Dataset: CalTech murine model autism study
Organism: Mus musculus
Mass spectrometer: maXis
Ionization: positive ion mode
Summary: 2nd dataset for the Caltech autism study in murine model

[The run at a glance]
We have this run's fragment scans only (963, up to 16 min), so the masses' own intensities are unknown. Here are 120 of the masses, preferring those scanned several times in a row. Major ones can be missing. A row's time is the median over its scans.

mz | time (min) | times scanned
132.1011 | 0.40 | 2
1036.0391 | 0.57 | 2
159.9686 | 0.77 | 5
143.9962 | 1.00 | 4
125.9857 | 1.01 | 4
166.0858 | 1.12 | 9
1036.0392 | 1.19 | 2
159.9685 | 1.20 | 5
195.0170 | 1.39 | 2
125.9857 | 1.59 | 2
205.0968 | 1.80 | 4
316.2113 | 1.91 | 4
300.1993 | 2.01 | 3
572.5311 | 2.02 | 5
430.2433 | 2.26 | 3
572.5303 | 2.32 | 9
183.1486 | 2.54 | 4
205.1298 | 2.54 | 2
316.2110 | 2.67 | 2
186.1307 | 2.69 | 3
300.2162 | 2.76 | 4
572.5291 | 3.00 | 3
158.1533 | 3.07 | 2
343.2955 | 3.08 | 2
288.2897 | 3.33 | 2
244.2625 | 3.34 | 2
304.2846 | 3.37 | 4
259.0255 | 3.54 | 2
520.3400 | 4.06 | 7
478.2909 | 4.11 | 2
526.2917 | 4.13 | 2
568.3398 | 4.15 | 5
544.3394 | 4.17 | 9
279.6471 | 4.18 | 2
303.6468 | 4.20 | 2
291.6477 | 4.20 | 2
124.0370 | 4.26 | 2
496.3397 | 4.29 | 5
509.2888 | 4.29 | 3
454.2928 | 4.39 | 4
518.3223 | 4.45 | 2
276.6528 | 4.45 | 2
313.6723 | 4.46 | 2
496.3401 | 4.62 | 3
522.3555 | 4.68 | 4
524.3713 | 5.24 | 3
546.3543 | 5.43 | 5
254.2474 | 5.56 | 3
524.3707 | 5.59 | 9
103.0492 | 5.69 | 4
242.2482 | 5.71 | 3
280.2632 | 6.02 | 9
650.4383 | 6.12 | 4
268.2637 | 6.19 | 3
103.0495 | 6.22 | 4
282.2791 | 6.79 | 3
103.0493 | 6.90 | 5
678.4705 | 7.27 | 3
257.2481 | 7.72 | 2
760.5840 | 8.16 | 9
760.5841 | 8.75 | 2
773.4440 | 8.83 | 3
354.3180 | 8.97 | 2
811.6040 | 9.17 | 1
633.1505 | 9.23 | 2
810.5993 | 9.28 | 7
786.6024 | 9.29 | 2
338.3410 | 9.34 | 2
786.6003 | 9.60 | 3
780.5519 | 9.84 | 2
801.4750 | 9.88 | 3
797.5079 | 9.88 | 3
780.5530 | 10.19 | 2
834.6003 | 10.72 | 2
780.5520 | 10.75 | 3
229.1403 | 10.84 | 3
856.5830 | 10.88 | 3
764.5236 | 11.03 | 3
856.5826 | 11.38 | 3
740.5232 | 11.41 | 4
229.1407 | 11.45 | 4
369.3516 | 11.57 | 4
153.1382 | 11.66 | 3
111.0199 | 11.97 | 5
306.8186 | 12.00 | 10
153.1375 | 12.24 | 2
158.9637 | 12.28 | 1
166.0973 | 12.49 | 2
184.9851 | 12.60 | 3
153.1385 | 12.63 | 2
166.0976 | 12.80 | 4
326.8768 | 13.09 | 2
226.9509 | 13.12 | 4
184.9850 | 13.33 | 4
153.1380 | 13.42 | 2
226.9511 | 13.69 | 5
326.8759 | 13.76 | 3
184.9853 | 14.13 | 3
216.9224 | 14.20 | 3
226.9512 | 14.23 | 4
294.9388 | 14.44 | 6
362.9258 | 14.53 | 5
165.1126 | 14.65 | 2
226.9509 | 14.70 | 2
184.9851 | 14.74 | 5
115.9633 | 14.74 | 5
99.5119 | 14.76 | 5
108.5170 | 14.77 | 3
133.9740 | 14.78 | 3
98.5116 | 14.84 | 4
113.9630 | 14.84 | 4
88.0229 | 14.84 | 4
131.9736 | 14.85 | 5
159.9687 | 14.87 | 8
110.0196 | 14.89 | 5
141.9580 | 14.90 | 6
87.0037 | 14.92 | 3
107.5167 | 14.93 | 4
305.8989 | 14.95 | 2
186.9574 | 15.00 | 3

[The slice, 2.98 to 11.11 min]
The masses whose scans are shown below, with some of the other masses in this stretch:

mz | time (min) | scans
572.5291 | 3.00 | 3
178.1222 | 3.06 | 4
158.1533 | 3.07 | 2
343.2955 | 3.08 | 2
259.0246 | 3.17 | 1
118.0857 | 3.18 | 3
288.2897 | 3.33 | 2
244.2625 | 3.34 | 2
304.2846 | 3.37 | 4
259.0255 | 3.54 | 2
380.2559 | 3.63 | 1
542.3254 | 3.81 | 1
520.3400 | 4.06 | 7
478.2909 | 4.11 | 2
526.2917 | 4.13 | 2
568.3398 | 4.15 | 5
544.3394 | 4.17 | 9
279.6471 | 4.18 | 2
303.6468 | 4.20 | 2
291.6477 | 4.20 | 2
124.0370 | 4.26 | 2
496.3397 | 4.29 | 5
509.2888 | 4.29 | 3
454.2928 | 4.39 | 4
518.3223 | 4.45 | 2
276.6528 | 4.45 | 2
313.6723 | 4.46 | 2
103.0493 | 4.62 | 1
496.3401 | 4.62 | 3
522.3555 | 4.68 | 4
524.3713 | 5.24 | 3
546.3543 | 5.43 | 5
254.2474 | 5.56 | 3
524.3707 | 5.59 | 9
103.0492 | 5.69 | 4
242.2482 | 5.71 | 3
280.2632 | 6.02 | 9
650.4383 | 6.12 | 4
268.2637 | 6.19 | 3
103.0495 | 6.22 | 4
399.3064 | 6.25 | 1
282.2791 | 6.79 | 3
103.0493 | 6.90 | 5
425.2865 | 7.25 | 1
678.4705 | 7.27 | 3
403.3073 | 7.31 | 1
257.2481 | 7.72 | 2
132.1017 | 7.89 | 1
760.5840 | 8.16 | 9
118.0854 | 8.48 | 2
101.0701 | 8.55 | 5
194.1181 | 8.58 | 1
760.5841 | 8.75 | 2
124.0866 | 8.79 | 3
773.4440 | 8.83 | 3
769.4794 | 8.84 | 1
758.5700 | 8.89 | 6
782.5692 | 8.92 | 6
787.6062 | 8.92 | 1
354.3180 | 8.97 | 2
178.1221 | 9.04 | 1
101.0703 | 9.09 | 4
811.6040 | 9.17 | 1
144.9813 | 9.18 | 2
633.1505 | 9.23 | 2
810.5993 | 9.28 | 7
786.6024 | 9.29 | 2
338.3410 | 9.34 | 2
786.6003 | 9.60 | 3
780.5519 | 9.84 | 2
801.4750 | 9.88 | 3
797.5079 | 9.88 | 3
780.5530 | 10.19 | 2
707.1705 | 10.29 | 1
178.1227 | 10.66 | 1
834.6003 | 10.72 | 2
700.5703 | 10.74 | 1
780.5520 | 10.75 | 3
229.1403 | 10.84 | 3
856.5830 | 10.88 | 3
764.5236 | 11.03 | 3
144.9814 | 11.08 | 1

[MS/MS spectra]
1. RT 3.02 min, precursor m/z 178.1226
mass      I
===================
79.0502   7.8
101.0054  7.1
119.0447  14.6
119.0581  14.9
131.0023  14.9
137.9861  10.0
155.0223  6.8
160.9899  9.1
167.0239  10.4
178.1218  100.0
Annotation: The ion is C11H16NO+. This scan alone may not settle the call.

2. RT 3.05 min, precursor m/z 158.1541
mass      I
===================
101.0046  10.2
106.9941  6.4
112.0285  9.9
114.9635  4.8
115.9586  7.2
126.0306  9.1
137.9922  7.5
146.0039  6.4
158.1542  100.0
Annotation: Ion formula probably C9H20NO+.

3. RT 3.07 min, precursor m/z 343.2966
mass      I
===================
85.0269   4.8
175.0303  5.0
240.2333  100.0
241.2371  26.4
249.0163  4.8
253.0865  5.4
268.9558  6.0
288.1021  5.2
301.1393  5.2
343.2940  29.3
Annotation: Ion formula probably C19H39N2O3+. Likely class: Carboxylic acids and derivatives.
Peak assignments:
m/z 343.2940 C19H39N2O3+ precursor
m/z 240.2333 C15H30NO+ (C4H9NO2 lost)

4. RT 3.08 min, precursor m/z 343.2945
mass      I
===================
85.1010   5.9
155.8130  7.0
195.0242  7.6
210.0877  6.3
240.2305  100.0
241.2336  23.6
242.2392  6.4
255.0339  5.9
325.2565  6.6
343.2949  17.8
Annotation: Ion formula probably C19H39N2O3+.
Peak assignments:
m/z 343.2949 C19H39N2O3+ precursor
m/z 240.2305 C15H30NO+ (C4H9NO2 lost)
m/z 85.1010 C6H13+

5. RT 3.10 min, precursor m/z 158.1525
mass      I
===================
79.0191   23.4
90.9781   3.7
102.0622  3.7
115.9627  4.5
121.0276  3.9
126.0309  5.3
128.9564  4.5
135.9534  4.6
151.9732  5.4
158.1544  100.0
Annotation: Ion formula probably C9H20NO+. This scan alone may not settle the call.

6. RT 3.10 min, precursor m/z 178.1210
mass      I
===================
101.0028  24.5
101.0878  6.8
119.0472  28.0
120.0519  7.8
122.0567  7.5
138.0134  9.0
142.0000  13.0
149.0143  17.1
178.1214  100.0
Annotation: The ion is C11H16NO+. This scan alone may not settle the call.

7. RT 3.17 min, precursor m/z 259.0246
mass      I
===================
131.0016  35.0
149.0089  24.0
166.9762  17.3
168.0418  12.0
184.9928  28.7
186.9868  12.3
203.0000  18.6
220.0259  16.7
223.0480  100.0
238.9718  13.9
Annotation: Probably not a sample metabolite as such: iron adduct ion, FeC9H15O5+.

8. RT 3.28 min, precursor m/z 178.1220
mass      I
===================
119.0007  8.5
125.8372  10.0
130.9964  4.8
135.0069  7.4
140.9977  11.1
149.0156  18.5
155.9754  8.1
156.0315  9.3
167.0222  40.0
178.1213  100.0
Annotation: Ion formula probably C11H16NO+. This scan alone may not settle the call.

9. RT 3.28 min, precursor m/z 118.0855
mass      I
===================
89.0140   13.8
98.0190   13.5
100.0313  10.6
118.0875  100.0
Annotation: Ion formula probably C5H12NO2+.

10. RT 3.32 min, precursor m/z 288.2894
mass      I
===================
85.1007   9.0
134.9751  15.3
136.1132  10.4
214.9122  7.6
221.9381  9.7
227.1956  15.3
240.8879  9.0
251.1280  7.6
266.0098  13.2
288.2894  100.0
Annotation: Ion formula probably C17H38NO2+. This scan alone may not settle the call.

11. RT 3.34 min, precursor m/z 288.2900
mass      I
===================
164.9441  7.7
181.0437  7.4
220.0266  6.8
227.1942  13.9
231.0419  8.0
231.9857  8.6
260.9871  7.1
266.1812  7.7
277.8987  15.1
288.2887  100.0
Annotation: The ion is C17H38NO2+. This scan alone may not settle the call.

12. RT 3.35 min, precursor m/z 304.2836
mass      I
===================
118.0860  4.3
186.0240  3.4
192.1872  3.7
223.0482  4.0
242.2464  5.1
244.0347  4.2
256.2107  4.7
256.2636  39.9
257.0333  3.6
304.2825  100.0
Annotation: Ion formula probably C17H38NO3+.
Peak assignments:
m/z 304.2825 C17H38NO3+ precursor
m/z 256.2636 C16H34NO+ (CH4O2 lost)
m/z 242.2464 C15H32NO+ (C2H6O2 lost)
m/z 118.0860 C5H12NO2+ (C12H26O lost)

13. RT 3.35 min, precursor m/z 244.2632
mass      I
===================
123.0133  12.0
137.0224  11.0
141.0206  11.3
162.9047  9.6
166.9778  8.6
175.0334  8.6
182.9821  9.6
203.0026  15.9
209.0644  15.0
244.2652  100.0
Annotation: Ion formula probably C15H34NO+. This scan alone may not settle the call.

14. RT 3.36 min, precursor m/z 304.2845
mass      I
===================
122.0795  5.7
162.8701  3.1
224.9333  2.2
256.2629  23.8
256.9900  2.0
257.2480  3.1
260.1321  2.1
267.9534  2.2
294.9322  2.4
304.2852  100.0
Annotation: Ion formula probably C17H38NO3+.
Peak assignments:
m/z 304.2852 C17H38NO3+ precursor
m/z 257.2480 C16H33O2+ (CH5NO lost)
m/z 256.2629 C16H34NO+ (CH4O2 lost)

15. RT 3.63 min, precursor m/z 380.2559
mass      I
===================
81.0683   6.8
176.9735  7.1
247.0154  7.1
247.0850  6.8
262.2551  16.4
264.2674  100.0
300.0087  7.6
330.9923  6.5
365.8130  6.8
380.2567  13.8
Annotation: The ion is C18H39NO5P+.

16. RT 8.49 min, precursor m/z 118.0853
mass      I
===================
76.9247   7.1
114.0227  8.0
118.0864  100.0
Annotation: Ion formula probably C5H12NO2+. This scan alone may not settle the call.

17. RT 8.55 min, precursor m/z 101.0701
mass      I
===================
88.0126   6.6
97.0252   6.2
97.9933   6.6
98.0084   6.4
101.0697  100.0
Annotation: Ion formula probably C4H9N2O+. This scan alone may not settle the call.

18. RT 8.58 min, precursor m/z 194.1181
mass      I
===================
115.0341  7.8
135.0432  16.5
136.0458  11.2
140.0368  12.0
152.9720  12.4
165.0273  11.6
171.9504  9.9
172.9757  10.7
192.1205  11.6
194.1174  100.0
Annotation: Ion formula probably C11H16NO2+. This scan alone may not settle the call.

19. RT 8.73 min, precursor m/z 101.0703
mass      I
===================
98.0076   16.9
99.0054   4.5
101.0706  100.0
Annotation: The ion is C4H9N2O+. This scan alone may not settle the call.

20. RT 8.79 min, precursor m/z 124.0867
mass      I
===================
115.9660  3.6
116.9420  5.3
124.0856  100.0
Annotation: Ion formula probably C6H10N3+. This scan alone may not settle the call.

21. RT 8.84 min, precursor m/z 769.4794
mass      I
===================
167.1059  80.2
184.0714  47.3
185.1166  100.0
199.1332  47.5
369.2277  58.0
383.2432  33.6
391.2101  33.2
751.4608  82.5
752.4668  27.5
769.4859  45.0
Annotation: No formula scored well. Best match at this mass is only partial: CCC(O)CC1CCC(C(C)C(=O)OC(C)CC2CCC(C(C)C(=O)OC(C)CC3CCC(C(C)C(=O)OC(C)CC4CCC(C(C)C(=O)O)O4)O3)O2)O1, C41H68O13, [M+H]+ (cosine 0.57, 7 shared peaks).

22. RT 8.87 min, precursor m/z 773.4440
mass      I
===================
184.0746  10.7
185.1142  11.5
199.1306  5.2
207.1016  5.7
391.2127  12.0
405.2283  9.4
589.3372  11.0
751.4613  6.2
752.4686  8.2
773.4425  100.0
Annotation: No formula scored well. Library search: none.

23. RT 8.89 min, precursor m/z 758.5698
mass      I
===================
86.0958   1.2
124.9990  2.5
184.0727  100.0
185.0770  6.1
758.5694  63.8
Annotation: Tentatively the lipid PC 34:2 (C42H80NO8P, [M+H]+).
Peak assignments:
m/z 758.5694 C42H81NO8P+ precursor
m/z 184.0727 C5H15NO4P+

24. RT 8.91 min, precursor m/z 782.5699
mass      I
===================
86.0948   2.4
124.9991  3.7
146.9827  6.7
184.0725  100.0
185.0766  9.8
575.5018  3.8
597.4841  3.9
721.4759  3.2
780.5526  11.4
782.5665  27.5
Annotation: Ion formula probably C44H81NO8P+. Likely class: Glycerophospholipids.
Peak assignments:
m/z 782.5665 C44H81NO8P+ precursor
m/z 184.0725 C5H15NO4P+
m/z 146.9827 C4H4O4P+

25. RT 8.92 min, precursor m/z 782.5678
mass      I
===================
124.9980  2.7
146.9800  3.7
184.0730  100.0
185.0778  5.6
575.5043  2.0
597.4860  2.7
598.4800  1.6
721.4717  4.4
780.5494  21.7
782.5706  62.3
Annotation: Ion formula probably C44H81NO8P+.
Peak assignments:
m/z 782.5706 C44H81NO8P+ precursor
m/z 184.0730 C5H15NO4P+

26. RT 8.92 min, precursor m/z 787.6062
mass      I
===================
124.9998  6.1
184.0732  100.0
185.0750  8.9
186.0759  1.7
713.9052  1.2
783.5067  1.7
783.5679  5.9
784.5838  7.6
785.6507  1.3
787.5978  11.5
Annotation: Ion formula probably C44H85NO8P+. The selected precursor is its M+1 isotope peak.

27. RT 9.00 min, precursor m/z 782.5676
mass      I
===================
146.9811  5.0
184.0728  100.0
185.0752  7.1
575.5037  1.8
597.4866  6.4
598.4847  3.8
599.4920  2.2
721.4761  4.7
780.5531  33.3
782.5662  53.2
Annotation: Ion formula probably C44H81NO8P+. Likely class: Glycerophospholipids.
Peak assignments:
m/z 782.5662 C44H81NO8P+ precursor
m/z 184.0728 C5H15NO4P+

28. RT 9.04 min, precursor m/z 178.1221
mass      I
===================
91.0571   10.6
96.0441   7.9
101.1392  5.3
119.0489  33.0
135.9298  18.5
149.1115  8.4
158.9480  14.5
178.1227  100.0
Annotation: The ion is C11H16NO+. This scan alone may not settle the call.

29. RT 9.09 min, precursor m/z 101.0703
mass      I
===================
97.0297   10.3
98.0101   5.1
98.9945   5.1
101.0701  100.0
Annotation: Ion formula probably C4H9N2O+. This scan alone may not settle the call.

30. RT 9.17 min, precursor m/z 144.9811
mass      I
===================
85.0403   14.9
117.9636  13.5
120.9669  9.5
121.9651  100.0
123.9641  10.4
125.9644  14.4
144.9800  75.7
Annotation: Likely inorganic or metal-containing ion.

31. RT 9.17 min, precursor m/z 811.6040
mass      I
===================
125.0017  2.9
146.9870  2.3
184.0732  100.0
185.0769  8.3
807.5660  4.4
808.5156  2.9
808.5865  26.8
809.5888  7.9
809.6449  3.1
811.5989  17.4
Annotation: [M+H]+ of PC 38:4, C46H84NO8P. The selected precursor is its M+1 isotope peak.

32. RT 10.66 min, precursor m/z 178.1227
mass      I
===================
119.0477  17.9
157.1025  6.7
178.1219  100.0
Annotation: The ion is C11H16NO+. This scan alone may not settle the call.
Possible structures for C11H16NO [M]+ (probability):
trimethyl(phenacyl)azanium, C[N+](C)(C)CC(=O)c1ccccc1 23%
(2-formylphenyl)methyl-trimethylazanium, C[N+](C)(C)Cc1ccccc1C=O 14%
[(E)-2-(4-hydroxyphenyl)ethenyl]-trimethylazanium, C[N+](C)(C)C=Cc1ccc(O)cc1 10%
trimethyl-(4-methylbenzoyl)azanium, Cc1ccc(C(=O)[N+](C)(C)C)cc1 4%
not listed 49%
Peak assignments:
m/z 178.1219 C11H16NO+ precursor
m/z 119.0477 C8H7O+ (C3H9N lost)

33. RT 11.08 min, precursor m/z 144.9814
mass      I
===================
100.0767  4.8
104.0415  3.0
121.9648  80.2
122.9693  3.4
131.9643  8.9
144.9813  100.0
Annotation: Likely inorganic or metal-containing ion.

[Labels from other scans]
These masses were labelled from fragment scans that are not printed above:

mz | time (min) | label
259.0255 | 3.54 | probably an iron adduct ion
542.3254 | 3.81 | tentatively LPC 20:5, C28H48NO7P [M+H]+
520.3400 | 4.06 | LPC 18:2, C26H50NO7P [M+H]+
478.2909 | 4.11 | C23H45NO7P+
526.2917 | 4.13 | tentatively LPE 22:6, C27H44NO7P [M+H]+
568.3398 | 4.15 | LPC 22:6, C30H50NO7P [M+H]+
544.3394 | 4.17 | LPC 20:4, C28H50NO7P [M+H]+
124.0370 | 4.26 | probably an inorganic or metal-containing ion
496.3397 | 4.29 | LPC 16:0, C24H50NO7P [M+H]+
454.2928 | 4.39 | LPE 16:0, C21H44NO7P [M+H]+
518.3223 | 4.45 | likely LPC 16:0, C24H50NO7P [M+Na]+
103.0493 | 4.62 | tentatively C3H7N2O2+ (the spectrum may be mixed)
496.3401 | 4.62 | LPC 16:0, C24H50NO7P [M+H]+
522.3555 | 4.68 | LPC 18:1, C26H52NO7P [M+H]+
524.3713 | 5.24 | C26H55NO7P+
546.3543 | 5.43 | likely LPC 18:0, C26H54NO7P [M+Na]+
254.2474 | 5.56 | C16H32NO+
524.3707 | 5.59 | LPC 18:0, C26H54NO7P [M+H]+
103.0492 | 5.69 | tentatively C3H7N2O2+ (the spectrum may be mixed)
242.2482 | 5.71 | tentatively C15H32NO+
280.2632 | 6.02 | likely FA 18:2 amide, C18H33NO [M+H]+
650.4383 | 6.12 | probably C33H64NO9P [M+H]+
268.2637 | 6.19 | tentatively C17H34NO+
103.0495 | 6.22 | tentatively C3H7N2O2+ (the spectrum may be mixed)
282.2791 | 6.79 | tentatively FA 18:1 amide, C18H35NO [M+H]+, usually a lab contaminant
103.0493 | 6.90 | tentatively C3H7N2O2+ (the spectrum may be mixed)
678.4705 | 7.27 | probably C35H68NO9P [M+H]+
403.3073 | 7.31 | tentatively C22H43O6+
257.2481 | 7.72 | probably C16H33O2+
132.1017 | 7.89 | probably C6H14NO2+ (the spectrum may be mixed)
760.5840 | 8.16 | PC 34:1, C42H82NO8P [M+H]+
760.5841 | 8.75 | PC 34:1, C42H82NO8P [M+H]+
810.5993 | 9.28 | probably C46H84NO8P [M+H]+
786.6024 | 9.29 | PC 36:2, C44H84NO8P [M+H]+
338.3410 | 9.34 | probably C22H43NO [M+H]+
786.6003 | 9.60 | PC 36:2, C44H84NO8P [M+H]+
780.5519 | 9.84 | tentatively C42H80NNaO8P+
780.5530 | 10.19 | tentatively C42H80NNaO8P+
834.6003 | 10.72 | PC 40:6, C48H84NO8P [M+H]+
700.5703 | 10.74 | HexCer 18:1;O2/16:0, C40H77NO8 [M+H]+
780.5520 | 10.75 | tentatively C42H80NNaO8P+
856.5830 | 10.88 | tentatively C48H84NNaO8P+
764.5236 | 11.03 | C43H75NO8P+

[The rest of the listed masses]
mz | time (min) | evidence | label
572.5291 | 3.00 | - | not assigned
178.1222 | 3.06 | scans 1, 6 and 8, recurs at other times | probably C11H16NO+ (perhaps background, or a peak's tail)
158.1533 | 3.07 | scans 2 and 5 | tentatively C9H20NO+
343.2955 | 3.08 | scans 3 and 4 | tentatively C19H39N2O3+
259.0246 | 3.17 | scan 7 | probably an iron adduct ion
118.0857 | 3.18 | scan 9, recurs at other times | tentatively C5H12NO2+ (perhaps background, or a peak's tail)
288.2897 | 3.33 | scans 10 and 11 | tentatively C17H38NO2+
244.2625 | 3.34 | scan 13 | tentatively C15H34NO+
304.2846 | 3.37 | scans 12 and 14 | tentatively C17H38NO3+
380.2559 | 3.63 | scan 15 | probably C18H39NO5P+
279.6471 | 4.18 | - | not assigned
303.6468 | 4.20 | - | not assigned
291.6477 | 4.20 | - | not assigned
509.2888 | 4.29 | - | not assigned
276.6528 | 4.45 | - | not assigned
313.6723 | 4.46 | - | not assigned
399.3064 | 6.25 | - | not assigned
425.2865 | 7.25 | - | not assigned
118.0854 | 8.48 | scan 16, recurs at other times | tentatively C5H12NO2+ (perhaps background, or a peak's tail)
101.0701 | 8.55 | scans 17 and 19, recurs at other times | tentatively C4H9N2O+ (perhaps background, or a peak's tail)
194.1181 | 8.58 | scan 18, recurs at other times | tentatively C11H16NO2+ (perhaps background, or a peak's tail)
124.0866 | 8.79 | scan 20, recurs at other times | tentatively C6H10N3+ (perhaps background, or a peak's tail)
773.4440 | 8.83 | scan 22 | not assigned
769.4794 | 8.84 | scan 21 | not assigned
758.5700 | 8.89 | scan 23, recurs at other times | tentatively PC 34:2, C42H80NO8P [M+H]+ (perhaps background, or a peak's tail)
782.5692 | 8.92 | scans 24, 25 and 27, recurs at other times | tentatively C44H81NO8P+ (perhaps background, or a peak's tail)
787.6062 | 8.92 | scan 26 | perhaps an isotope peak of C44H85NO8P+
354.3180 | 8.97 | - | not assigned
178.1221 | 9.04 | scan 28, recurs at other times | probably C11H16NO+ (perhaps background, or a peak's tail)
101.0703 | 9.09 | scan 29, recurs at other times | tentatively C4H9N2O+ (perhaps background, or a peak's tail)
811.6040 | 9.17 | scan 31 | perhaps an isotope peak of C46H85NO8P+
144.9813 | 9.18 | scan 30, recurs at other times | probably an inorganic or metal-containing ion (perhaps background, or a peak's tail)
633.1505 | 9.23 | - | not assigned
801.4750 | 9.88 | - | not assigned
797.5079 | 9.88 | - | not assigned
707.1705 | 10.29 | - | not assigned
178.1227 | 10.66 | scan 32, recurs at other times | probably C11H16NO+ (perhaps background, or a peak's tail)
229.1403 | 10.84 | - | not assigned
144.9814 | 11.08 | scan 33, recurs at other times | probably an inorganic or metal-containing ion (perhaps background, or a peak's tail)